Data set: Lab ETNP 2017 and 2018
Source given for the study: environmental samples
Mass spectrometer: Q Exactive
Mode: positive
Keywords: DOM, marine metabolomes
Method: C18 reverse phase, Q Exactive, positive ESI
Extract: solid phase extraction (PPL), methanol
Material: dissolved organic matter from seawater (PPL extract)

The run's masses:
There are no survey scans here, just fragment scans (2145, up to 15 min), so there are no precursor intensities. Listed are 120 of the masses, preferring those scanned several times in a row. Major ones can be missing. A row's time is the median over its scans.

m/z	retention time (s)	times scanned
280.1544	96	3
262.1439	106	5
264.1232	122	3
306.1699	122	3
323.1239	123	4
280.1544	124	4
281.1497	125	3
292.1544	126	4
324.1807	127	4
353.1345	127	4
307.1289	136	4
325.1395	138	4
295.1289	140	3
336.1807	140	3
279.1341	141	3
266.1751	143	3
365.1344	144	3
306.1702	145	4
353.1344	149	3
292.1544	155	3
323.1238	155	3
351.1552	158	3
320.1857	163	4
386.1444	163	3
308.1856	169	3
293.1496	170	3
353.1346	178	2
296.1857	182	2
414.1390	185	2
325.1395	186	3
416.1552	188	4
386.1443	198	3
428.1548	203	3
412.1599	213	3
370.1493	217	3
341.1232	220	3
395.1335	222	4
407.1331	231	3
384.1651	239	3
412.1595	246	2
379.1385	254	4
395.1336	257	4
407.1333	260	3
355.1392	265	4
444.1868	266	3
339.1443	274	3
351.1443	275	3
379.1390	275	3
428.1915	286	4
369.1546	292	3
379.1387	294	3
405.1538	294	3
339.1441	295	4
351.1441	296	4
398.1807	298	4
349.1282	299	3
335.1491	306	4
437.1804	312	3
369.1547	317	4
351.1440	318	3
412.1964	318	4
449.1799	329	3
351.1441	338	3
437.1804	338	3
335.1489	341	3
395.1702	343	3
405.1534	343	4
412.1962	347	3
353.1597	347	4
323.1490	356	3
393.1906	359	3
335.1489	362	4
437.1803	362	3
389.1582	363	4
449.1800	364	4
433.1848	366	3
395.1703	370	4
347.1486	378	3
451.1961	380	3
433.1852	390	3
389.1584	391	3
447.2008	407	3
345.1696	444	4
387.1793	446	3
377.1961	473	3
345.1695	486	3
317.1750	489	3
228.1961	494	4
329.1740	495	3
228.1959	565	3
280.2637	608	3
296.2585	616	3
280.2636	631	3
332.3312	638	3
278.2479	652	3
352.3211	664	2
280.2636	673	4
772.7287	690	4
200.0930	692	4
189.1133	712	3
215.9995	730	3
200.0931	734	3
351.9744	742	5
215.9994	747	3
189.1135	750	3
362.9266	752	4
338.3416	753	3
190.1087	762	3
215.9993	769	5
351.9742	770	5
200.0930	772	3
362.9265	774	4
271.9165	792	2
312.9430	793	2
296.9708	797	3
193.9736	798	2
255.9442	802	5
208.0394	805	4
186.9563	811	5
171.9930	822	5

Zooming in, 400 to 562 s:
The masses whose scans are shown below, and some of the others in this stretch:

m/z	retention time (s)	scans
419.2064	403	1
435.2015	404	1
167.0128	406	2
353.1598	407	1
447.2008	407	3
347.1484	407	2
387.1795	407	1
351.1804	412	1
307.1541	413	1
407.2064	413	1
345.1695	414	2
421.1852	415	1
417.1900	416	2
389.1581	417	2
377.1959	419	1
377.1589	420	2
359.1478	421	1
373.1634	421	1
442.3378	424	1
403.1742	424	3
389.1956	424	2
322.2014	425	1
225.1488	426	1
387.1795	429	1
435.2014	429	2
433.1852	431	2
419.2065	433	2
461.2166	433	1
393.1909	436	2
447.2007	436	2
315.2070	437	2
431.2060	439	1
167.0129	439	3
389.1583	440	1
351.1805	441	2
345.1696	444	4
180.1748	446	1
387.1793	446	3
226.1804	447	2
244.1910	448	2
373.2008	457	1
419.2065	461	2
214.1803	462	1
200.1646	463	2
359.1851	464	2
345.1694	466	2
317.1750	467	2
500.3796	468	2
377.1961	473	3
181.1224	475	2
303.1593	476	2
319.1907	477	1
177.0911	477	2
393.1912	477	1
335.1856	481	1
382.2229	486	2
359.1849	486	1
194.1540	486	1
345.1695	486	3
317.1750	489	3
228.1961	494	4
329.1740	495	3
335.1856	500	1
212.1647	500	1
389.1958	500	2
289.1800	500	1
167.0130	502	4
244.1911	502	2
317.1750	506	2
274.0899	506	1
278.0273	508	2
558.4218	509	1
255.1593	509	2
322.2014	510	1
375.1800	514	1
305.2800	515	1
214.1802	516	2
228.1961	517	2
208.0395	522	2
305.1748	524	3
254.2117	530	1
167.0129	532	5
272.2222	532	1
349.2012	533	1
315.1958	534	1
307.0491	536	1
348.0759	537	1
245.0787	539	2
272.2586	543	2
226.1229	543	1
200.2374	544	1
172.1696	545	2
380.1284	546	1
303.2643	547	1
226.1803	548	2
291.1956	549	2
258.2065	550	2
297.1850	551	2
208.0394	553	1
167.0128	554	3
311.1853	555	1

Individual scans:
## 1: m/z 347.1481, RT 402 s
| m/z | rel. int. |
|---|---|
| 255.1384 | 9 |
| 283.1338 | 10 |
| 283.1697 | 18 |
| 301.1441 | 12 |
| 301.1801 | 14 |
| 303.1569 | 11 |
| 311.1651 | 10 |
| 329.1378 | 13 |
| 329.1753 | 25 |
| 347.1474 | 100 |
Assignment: C19H23O6+; most likely C19H22O6 as [M+H]+. No structure assigned.
Peaks:
  347.1474 precursor
  329.1378 C19H21O5+ (loss of H2O)
  301.1441 C18H21O4+ (loss of CH2O2)
  283.1338 C18H19O3+ (loss of CH2O2 + H2O)
  255.1384 C17H19O2+ (loss of C2H4O4)

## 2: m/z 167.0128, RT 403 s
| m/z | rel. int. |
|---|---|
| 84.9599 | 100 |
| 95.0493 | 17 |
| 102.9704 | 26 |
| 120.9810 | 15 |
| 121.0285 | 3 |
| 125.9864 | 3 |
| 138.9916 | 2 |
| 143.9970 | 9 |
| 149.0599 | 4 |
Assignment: Likely inorganic or metal-containing ion.

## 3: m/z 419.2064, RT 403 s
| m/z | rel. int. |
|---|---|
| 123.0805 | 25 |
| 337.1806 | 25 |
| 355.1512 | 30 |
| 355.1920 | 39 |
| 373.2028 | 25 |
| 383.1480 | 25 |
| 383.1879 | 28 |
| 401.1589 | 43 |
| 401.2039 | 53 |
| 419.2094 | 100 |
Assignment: Ion formula C23H31O7+; adduct and structure open.
Peaks:
  419.2094 precursor
  337.1806 C22H25O3+
  123.0805 C8H11O+

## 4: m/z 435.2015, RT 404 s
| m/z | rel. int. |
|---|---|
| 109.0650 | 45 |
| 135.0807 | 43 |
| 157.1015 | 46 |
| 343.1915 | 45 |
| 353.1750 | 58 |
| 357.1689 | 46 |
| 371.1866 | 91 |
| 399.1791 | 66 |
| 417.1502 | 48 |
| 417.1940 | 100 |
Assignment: C23H31O8+; most likely C23H30O8 as [M+H]+. No structure assigned.
Peaks:
  371.1866 C22H27O5+ (loss of CH2O2 + H2O)
  357.1689 C21H25O5+ (loss of C2H6O3)
  353.1750 C22H25O4+
  343.1915 C21H27O4+ (loss of C2H4O4)
  157.1015 C12H13+
  135.0807 C9H11O+
  109.0650 C7H9O+

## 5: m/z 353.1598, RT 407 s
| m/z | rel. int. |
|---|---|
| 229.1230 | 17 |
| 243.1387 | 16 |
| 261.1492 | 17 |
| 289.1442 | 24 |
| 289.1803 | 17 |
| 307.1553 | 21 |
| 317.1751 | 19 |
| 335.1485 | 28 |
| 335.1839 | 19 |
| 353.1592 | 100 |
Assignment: C18H25O7+; most likely C18H24O7 as [M+H]+. No structure assigned.
Peaks:
  353.1592 precursor
  335.1485 C18H23O6+ (loss of H2O)
  289.1442 C17H21O4+ (loss of CH2O2 + H2O)
  261.1492 C16H21O3+ (loss of C2H4O4)
  243.1387 C16H19O2+ (loss of C2H6O5)
  229.1230 C15H17O2+ (loss of C3H8O5)

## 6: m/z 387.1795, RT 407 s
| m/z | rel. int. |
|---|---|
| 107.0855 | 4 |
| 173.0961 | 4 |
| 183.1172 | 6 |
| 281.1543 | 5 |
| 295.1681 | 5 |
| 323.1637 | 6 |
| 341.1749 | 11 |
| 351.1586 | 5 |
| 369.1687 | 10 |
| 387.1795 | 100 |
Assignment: Best ion formula, uncertain: C22H27O6+.
Peaks:
  387.1795 precursor
  351.1586 C22H23O4+ (loss of 2 H2O)
  341.1749 C21H25O4+ (loss of CH2O2)
  323.1637 C21H23O3+ (loss of CH2O2 + H2O)
  281.1543 C19H21O2+ (loss of C3H6O4)
  183.1172 C14H15+
  173.0961 C12H13O+
  107.0855 C8H11+

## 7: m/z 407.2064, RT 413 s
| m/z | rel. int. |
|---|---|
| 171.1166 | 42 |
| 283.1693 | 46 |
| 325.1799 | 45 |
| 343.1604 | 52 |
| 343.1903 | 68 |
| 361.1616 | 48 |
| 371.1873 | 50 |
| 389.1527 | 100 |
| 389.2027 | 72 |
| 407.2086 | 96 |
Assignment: C22H31O7+; most likely C22H30O7 as [M+H]+. No structure assigned.
Peaks:
  407.2086 precursor
  343.1903 C21H27O4+ (loss of CH2O2 + H2O)
  325.1799 C21H25O3+
  283.1693 C19H23O2+ (loss of C3H8O5)
  171.1166 C13H15+

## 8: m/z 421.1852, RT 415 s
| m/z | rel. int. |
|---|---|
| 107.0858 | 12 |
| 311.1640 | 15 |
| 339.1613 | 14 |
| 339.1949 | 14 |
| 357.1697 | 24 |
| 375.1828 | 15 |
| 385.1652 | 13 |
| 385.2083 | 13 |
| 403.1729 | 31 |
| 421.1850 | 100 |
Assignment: Best ion formula, uncertain: C22H29O8+.
Peaks:
  421.1850 precursor
  385.1652 C22H25O6+ (loss of 2 H2O)
  357.1697 C21H25O5+ (loss of CH2O2 + H2O)
  311.1640 C20H23O3+ (loss of C2H6O5)
  107.0858 C8H11+

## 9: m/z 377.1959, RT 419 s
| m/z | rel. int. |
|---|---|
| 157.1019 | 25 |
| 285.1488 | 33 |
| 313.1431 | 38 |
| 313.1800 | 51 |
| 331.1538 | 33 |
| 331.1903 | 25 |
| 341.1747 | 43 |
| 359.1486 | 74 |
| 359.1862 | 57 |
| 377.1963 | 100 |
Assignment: C21H29O6+; most likely C21H28O6 as [M+H]+. No structure assigned.
Peaks:
  377.1963 precursor
  359.1862 C21H27O5+ (loss of H2O)
  341.1747 C21H25O4+ (loss of 2 H2O)
  331.1903 C20H27O4+ (loss of CH2O2)
  331.1538 C19H23O5+ (loss of C2H6O)
  313.1800 C20H25O3+ (loss of CH2O2 + H2O)
  313.1431 C19H21O4+
  285.1488 C18H21O3+ (loss of C3H8O3)
  157.1019 C12H13+

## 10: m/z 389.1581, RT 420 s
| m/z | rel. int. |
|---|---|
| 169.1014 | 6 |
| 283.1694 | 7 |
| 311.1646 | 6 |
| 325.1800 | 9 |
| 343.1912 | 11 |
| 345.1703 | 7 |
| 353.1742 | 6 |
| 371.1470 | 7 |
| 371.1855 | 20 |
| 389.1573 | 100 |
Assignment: Best ion formula, uncertain: C19H26NaO7+. This scan alone may not settle the call.
Peaks:
  389.1573 precursor
  371.1470 C19H24NaO6+ (loss of H2O)
  169.1014 C13H13+

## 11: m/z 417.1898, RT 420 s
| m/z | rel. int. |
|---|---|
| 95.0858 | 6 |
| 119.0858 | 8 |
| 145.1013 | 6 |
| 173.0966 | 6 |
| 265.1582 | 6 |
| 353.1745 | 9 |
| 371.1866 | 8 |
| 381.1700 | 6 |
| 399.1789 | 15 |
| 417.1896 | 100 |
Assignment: Ion formula C23H29O7+; adduct and structure open. This scan alone may not settle the call.
Peaks:
  417.1896 precursor
  381.1700 C23H25O5+ (loss of 2 H2O)
  371.1866 C22H27O5+ (loss of CH2O2)
  353.1745 C22H25O4+ (loss of CH2O2 + H2O)
  265.1582 C19H21O+ (loss of C4H8O6)
  173.0966 C12H13O+
  145.1013 C11H13+
  119.0858 C9H11+
  95.0858 C7H11+

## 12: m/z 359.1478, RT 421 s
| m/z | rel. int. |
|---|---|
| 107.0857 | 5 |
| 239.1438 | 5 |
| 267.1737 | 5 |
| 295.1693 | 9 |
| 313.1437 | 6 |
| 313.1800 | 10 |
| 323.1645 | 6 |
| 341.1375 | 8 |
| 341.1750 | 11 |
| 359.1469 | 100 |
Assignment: Best ion formula, uncertain: C18H24NaO6+. This scan alone may not settle the call.
Peaks:
  359.1469 precursor
  239.1438 C17H19O+
  107.0857 C8H11+

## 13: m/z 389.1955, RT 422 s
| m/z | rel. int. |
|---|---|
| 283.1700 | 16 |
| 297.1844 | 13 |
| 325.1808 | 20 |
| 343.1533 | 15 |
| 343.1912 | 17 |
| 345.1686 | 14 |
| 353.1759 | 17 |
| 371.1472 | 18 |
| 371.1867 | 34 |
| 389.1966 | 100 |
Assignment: C22H29O6+; most likely C22H28O6 as [M+H]+. No structure assigned.
Ranked candidates for C22H28O6 [M+H]+:
  Quassin, COC1=CC(C)C2CC3OC(=O)CC4C(C)=C(OC)C(=O)C(C2(C)C1=O)C34C, p=0.14
  COC1=CC(C)C2CC3OC(=O)C=C4C(C)C5OCOC5C(C43C)C2(C)C1=O, p=0.06
  not listed, p=0.80
Peaks:
  389.1966 precursor
  371.1867 C22H27O5+ (loss of H2O)
  353.1759 C22H25O4+ (loss of 2 H2O)
  343.1912 C21H27O4+ (loss of CH2O2)
  343.1533 C20H23O5+ (loss of C2H6O)
  325.1808 C21H25O3+ (loss of CH2O2 + H2O)
  297.1844 C20H25O2+ (loss of C2H4O4)
  283.1700 C19H23O2+ (loss of C3H6O4)

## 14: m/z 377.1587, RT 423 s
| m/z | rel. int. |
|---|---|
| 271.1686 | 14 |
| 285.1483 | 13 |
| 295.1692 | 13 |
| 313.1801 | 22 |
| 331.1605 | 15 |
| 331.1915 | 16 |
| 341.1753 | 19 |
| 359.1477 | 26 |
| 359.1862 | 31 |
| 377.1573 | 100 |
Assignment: Losses from the precursor: H2O to 359.1477. No formula scored well. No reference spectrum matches.

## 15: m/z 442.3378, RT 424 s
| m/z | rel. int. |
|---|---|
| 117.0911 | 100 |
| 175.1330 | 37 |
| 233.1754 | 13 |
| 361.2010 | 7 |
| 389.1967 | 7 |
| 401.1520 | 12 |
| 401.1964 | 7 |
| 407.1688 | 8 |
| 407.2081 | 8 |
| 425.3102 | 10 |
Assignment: Tentatively PPG (7), CC(O)COC(C)COC(C)COC(C)COC(C)COC(C)COC(C)CO (C21H44O8, [M+NH4]+).
Ranked candidates for C21H44O8 [M+NH4]+:
  PPG (7), CC(O)COC(C)COC(C)COC(C)COC(C)COC(C)COC(C)CO, p=0.68
  CC(O)COCC(C)OCC(C)OCC(C)OCC(C)OCC(C)OCC(C)O, p=0.04
  not listed, p=0.28
Peaks:
  425.3102 C21H45O8+ (loss of NH3)
  233.1754 C12H25O4+
  175.1330 C9H19O3+
  117.0911 C6H13O2+

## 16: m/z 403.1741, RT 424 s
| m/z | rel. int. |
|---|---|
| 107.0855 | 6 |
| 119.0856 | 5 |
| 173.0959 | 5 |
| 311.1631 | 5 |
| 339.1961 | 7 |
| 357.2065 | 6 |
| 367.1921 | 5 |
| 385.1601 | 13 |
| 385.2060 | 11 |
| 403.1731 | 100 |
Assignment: Ion formula C22H27O7+; adduct and structure open. This scan alone may not settle the call.
Peaks:
  403.1731 precursor
  173.0959 C12H13O+
  119.0856 C9H11+
  107.0855 C8H11+

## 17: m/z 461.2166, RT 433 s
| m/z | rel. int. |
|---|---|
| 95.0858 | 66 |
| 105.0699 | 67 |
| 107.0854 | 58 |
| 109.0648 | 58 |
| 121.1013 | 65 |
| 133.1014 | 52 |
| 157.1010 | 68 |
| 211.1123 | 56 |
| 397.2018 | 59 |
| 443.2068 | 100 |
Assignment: C25H33O8+; most likely C25H32O8 as [M+H]+. No structure assigned.
Peaks:
  443.2068 C25H31O7+ (loss of H2O)
  397.2018 C24H29O5+ (loss of CH2O2 + H2O)
  211.1123 C15H15O+
  157.1010 C12H13+
  133.1014 C10H13+
  121.1013 C9H13+
  109.0648 C7H9O+
  107.0854 C8H11+
  105.0699 C8H9+
  95.0858 C7H11+

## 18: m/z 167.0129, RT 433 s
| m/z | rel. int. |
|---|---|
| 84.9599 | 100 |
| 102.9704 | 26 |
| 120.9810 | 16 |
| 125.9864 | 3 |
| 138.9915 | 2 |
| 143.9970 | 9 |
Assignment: Likely inorganic or metal-containing ion.

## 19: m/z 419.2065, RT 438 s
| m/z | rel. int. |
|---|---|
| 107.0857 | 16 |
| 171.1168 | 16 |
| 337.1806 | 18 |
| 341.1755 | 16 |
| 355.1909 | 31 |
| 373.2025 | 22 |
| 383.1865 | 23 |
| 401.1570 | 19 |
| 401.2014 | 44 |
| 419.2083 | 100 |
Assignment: C23H31O7+; most likely C23H30O7 as [M+H]+. No structure assigned.
Peaks:
  419.2083 precursor
  383.1865 C23H27O5+ (loss of 2 H2O)
  355.1909 C22H27O4+ (loss of CH2O2 + H2O)
  341.1755 C21H25O4+ (loss of C2H6O3)
  337.1806 C22H25O3+
  171.1168 C13H15+
  107.0857 C8H11+

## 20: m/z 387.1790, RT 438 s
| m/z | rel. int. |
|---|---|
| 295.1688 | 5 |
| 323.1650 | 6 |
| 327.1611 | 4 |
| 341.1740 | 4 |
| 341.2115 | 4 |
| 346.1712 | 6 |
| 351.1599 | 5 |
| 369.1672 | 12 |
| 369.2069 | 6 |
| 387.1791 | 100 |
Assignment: Best ion formula, uncertain: C22H27O6+. This scan alone may not settle the call.
Peaks:
  387.1791 precursor
  351.1599 C22H23O4+ (loss of 2 H2O)
  341.1740 C21H25O4+ (loss of CH2O2)
  323.1650 C21H23O3+ (loss of CH2O2 + H2O)
  295.1688 C20H23O2+ (loss of C2H4O4)

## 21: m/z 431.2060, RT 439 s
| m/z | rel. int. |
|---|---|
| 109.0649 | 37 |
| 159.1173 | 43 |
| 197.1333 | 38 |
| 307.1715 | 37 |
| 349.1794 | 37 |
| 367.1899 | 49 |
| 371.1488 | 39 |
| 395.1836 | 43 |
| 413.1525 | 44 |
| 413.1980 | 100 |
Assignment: Ion formula C24H31O7+; adduct and structure open.
Peaks:
  371.1488 C21H23O6+ (loss of C3H8O)
  367.1899 C23H27O4+ (loss of CH2O2 + H2O)
  349.1794 C23H25O3+
  197.1333 C15H17+
  159.1173 C12H15+
  109.0649 C7H9O+

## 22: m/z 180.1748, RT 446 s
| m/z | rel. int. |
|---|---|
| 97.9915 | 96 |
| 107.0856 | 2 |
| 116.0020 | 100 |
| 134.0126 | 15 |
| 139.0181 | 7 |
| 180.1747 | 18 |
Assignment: Ion formula C12H22N+; adduct and structure open. This scan alone may not settle the call. Some main peaks are unassigned, so the spectrum may be mixed.

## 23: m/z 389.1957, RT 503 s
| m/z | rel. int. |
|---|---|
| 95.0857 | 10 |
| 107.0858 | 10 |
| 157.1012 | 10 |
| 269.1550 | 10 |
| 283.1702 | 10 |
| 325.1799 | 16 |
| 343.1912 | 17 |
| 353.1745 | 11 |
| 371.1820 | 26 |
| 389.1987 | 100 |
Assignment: Losses from the precursor: 2 H2O to 353.1745, CH2O2 to 343.1912, CH2O2 + H2O to 325.1799. Low-mass fragments fit 157.1012 C12H13+, 107.0858 C8H11+, 95.0857 C7H11+. No formula scored well. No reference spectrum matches.

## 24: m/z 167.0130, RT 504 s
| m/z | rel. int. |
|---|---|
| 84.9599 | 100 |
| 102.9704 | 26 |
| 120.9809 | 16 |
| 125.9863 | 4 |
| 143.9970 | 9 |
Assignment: Likely inorganic or metal-containing ion.

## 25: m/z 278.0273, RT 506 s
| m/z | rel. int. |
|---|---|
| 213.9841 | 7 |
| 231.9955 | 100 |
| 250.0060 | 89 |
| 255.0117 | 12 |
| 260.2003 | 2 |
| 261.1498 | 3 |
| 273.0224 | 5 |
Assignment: Likely metal adduct ion.

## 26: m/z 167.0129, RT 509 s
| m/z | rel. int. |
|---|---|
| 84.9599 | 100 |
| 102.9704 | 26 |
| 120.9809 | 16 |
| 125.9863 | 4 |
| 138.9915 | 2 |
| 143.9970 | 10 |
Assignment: Likely inorganic or metal-containing ion.

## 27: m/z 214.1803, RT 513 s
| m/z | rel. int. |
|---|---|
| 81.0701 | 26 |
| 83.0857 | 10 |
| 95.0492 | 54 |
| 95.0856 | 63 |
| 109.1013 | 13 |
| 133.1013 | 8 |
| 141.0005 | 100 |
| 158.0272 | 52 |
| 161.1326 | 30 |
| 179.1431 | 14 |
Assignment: Ion formula C12H24NO2+; adduct and structure open.
Peaks:
  179.1431 C12H19O+ (loss of H2O + NH3)
  161.1326 C12H17+ (loss of 2 H2O + NH3)
  133.1013 C10H13+
  109.1013 C8H13+ (loss of C4H11NO2)
  95.0856 C7H11+ (loss of C5H13NO2)
  95.0492 C6H7O+
  83.0857 C6H11+ (loss of C6H13NO2)
  81.0701 C6H9+ (loss of C6H15NO2)

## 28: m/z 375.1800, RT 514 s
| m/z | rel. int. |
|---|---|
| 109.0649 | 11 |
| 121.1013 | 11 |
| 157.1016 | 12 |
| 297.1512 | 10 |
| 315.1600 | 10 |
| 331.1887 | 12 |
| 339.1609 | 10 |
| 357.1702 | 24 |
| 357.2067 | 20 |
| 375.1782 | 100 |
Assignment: Losses from the precursor: H2O to 357.1702, C2H4O2 to 315.1600. Low-mass fragments fit 157.1016 C12H13+, 121.1013 C9H13+, 109.0649 C7H9O+. No formula scored well. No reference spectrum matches.

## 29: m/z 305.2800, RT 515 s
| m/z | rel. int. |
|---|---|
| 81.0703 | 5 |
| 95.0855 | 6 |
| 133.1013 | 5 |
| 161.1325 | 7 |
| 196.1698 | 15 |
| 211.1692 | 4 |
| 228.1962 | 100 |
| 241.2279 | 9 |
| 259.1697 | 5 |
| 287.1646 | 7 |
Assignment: Ion formula C16H37N2O3+; adduct and structure open. Another ion of the same compound would help confirm this.
Peaks:
  241.2279 C14H29N2O+
  228.1962 C13H26NO2+
  161.1325 C12H17+
  133.1013 C10H13+
  95.0855 C7H11+
  81.0703 C6H9+

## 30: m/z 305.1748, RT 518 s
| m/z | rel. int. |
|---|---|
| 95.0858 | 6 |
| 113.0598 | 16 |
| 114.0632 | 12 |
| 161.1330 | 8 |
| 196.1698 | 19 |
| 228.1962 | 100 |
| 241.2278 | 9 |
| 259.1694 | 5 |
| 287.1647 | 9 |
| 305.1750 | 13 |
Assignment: Ion formula C18H25O4+; adduct and structure open. Some main peaks are unassigned, so the spectrum may be mixed.

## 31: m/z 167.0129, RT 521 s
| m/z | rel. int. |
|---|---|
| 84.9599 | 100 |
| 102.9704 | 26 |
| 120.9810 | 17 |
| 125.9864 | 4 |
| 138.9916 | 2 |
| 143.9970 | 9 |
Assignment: Likely inorganic or metal-containing ion.

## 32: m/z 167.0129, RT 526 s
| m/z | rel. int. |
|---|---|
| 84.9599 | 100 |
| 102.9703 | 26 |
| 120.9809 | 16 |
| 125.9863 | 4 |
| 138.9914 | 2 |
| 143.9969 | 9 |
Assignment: Likely inorganic or metal-containing ion.

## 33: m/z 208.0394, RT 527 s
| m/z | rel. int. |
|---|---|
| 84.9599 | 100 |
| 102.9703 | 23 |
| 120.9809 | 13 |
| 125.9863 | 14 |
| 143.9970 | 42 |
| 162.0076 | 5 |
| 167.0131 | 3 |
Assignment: Likely calcium adduct ion: CaC7H10N3O2+.

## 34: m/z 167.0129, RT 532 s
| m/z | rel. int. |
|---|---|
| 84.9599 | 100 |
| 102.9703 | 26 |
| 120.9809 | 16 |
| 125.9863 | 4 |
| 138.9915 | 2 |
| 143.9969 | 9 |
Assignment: Likely inorganic or metal-containing ion.

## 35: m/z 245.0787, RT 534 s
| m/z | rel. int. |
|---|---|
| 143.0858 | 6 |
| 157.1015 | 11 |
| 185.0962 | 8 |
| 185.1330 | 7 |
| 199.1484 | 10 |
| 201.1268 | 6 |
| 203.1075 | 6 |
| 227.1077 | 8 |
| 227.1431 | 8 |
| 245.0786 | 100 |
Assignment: Ion formula C12H14NaO4+; adduct and structure open. This scan alone may not settle the call.

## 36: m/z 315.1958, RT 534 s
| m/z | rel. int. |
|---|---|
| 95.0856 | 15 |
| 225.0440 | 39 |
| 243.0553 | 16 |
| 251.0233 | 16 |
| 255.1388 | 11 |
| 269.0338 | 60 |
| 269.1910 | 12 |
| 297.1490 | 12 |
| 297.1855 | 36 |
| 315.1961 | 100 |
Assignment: Ion formula C20H27O3+; adduct and structure open.
Peaks:
  315.1961 precursor
  297.1855 C20H25O2+ (loss of H2O)
  269.1910 C19H25O+ (loss of CH2O2)
  255.1388 C17H19O2+ (loss of C3H8O)
  95.0856 C7H11+

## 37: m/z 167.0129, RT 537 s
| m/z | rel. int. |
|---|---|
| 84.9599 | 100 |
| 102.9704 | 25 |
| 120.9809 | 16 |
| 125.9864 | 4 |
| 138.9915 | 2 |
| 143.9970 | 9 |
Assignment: Likely inorganic or metal-containing ion.

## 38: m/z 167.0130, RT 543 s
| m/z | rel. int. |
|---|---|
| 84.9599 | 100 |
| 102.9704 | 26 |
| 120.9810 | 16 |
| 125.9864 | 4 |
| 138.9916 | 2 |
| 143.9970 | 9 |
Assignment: Likely inorganic or metal-containing ion.

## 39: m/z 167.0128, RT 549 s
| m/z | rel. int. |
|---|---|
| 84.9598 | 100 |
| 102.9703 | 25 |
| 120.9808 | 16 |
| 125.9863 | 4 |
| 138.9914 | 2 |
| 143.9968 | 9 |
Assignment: Likely inorganic or metal-containing ion.

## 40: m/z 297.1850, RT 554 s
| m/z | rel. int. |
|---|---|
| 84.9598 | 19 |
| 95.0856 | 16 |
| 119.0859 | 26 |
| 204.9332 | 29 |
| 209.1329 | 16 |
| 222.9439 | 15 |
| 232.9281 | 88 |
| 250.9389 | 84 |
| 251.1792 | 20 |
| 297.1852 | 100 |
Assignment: Best ion formula, uncertain: C20H25O2+.

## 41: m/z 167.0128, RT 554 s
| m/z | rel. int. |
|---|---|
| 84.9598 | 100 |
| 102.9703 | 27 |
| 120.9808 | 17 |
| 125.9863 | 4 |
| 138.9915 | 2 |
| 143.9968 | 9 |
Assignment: Likely inorganic or metal-containing ion.

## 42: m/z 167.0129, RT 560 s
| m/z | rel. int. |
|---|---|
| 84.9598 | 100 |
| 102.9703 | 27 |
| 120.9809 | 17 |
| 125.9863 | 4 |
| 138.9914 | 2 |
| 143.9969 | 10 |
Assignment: Likely inorganic or metal-containing ion.

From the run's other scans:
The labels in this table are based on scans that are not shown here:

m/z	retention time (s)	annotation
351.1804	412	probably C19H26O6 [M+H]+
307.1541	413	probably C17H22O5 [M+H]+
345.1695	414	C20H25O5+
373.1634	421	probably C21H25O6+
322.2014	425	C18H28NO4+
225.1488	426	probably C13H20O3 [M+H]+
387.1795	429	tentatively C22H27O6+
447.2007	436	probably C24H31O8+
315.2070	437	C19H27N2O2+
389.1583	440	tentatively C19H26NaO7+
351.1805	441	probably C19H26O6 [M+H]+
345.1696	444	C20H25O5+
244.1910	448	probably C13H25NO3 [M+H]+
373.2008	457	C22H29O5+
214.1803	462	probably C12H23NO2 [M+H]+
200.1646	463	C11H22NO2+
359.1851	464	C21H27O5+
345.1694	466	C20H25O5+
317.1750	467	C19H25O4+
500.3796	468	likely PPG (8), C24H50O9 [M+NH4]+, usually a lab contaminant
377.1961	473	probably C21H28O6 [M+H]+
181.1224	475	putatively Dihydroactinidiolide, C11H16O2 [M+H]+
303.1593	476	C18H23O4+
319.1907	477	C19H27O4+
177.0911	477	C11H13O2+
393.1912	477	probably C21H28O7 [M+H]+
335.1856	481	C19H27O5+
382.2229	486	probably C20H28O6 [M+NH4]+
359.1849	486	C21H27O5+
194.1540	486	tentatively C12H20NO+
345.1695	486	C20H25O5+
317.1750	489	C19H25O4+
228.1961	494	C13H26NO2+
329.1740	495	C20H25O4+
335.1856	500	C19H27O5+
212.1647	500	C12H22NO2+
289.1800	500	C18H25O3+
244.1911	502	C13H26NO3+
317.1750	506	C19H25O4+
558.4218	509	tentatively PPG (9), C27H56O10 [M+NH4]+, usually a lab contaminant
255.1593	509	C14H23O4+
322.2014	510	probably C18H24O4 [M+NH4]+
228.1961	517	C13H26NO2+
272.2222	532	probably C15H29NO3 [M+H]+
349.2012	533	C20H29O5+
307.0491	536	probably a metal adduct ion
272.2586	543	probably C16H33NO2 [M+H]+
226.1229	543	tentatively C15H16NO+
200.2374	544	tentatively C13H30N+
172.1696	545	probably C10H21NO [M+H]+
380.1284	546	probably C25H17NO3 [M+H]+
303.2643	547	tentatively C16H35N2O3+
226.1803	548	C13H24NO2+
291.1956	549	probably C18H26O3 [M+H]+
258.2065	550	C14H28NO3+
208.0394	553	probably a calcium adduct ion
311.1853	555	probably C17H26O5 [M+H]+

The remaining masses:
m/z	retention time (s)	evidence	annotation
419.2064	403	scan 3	C23H31O7+
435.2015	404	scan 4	probably C23H30O8 [M+H]+
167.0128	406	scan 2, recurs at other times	probably an inorganic or metal-containing ion (perhaps background, or a peak's tail)
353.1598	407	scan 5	probably C18H24O7 [M+H]+
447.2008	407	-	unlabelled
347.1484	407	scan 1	probably C19H22O6 [M+H]+
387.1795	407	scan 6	tentatively C22H27O6+
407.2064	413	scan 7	probably C22H30O7 [M+H]+
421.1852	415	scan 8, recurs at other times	tentatively C22H29O8+ (perhaps background, or a peak's tail)
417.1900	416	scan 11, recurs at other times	probably C23H29O7+ (perhaps background, or a peak's tail)
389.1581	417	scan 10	tentatively C19H26NaO7+
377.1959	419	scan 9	probably C21H28O6 [M+H]+
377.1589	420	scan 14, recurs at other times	unlabelled (perhaps background, or a peak's tail)
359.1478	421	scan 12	tentatively C18H24NaO6+
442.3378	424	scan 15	tentatively PPG (7), C21H44O8 [M+NH4]+, usually a lab contaminant
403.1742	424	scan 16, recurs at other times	probably C22H27O7+ (perhaps background, or a peak's tail)
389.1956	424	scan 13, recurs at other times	probably C22H28O6 [M+H]+ (perhaps background, or a peak's tail)
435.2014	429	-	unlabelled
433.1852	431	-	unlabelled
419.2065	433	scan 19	probably C23H30O7 [M+H]+
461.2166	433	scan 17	probably C25H32O8 [M+H]+
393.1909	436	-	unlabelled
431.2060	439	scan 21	C24H31O7+
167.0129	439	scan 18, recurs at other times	probably an inorganic or metal-containing ion (perhaps background, or a peak's tail)
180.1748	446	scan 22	probably C12H22N+ (the spectrum may be mixed)
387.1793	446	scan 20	tentatively C22H27O6+
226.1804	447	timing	probably [M+H-H2O]+ of the molecule that gives 244.1910 (C13H25NO3)
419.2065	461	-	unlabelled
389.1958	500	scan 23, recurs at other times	unlabelled (perhaps background, or a peak's tail)
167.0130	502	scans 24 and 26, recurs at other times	probably an inorganic or metal-containing ion (perhaps background, or a peak's tail)
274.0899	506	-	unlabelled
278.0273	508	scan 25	probably a metal adduct ion
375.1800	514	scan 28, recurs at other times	unlabelled (perhaps background, or a peak's tail)
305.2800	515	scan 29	probably C16H37N2O3+
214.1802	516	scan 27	C12H24NO2+
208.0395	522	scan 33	probably a calcium adduct ion
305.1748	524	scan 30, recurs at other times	probably C18H25O4+ (the spectrum may be mixed) (perhaps background, or a peak's tail)
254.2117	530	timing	probably [M+H-H2O]+ of the molecule that gives 272.2222 (C15H29NO3)
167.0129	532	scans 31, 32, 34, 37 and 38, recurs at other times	probably an inorganic or metal-containing ion (perhaps background, or a peak's tail)
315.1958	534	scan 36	C20H27O3+
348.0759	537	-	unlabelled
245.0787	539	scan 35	probably C12H14NaO4+
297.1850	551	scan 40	tentatively C20H25O2+
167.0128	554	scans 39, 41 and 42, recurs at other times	probably an inorganic or metal-containing ion (perhaps background, or a peak's tail)

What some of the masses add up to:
- At 448 s, 2 masses probably come from one molecule, C13H25NO3: 244.1910 [M+H]+ and 226.1804 [M+H-H2O]+.
- At 532 s, 2 masses probably come from one molecule, C15H29NO3: 272.2222 [M+H]+ and 254.2117 [M+H-H2O]+.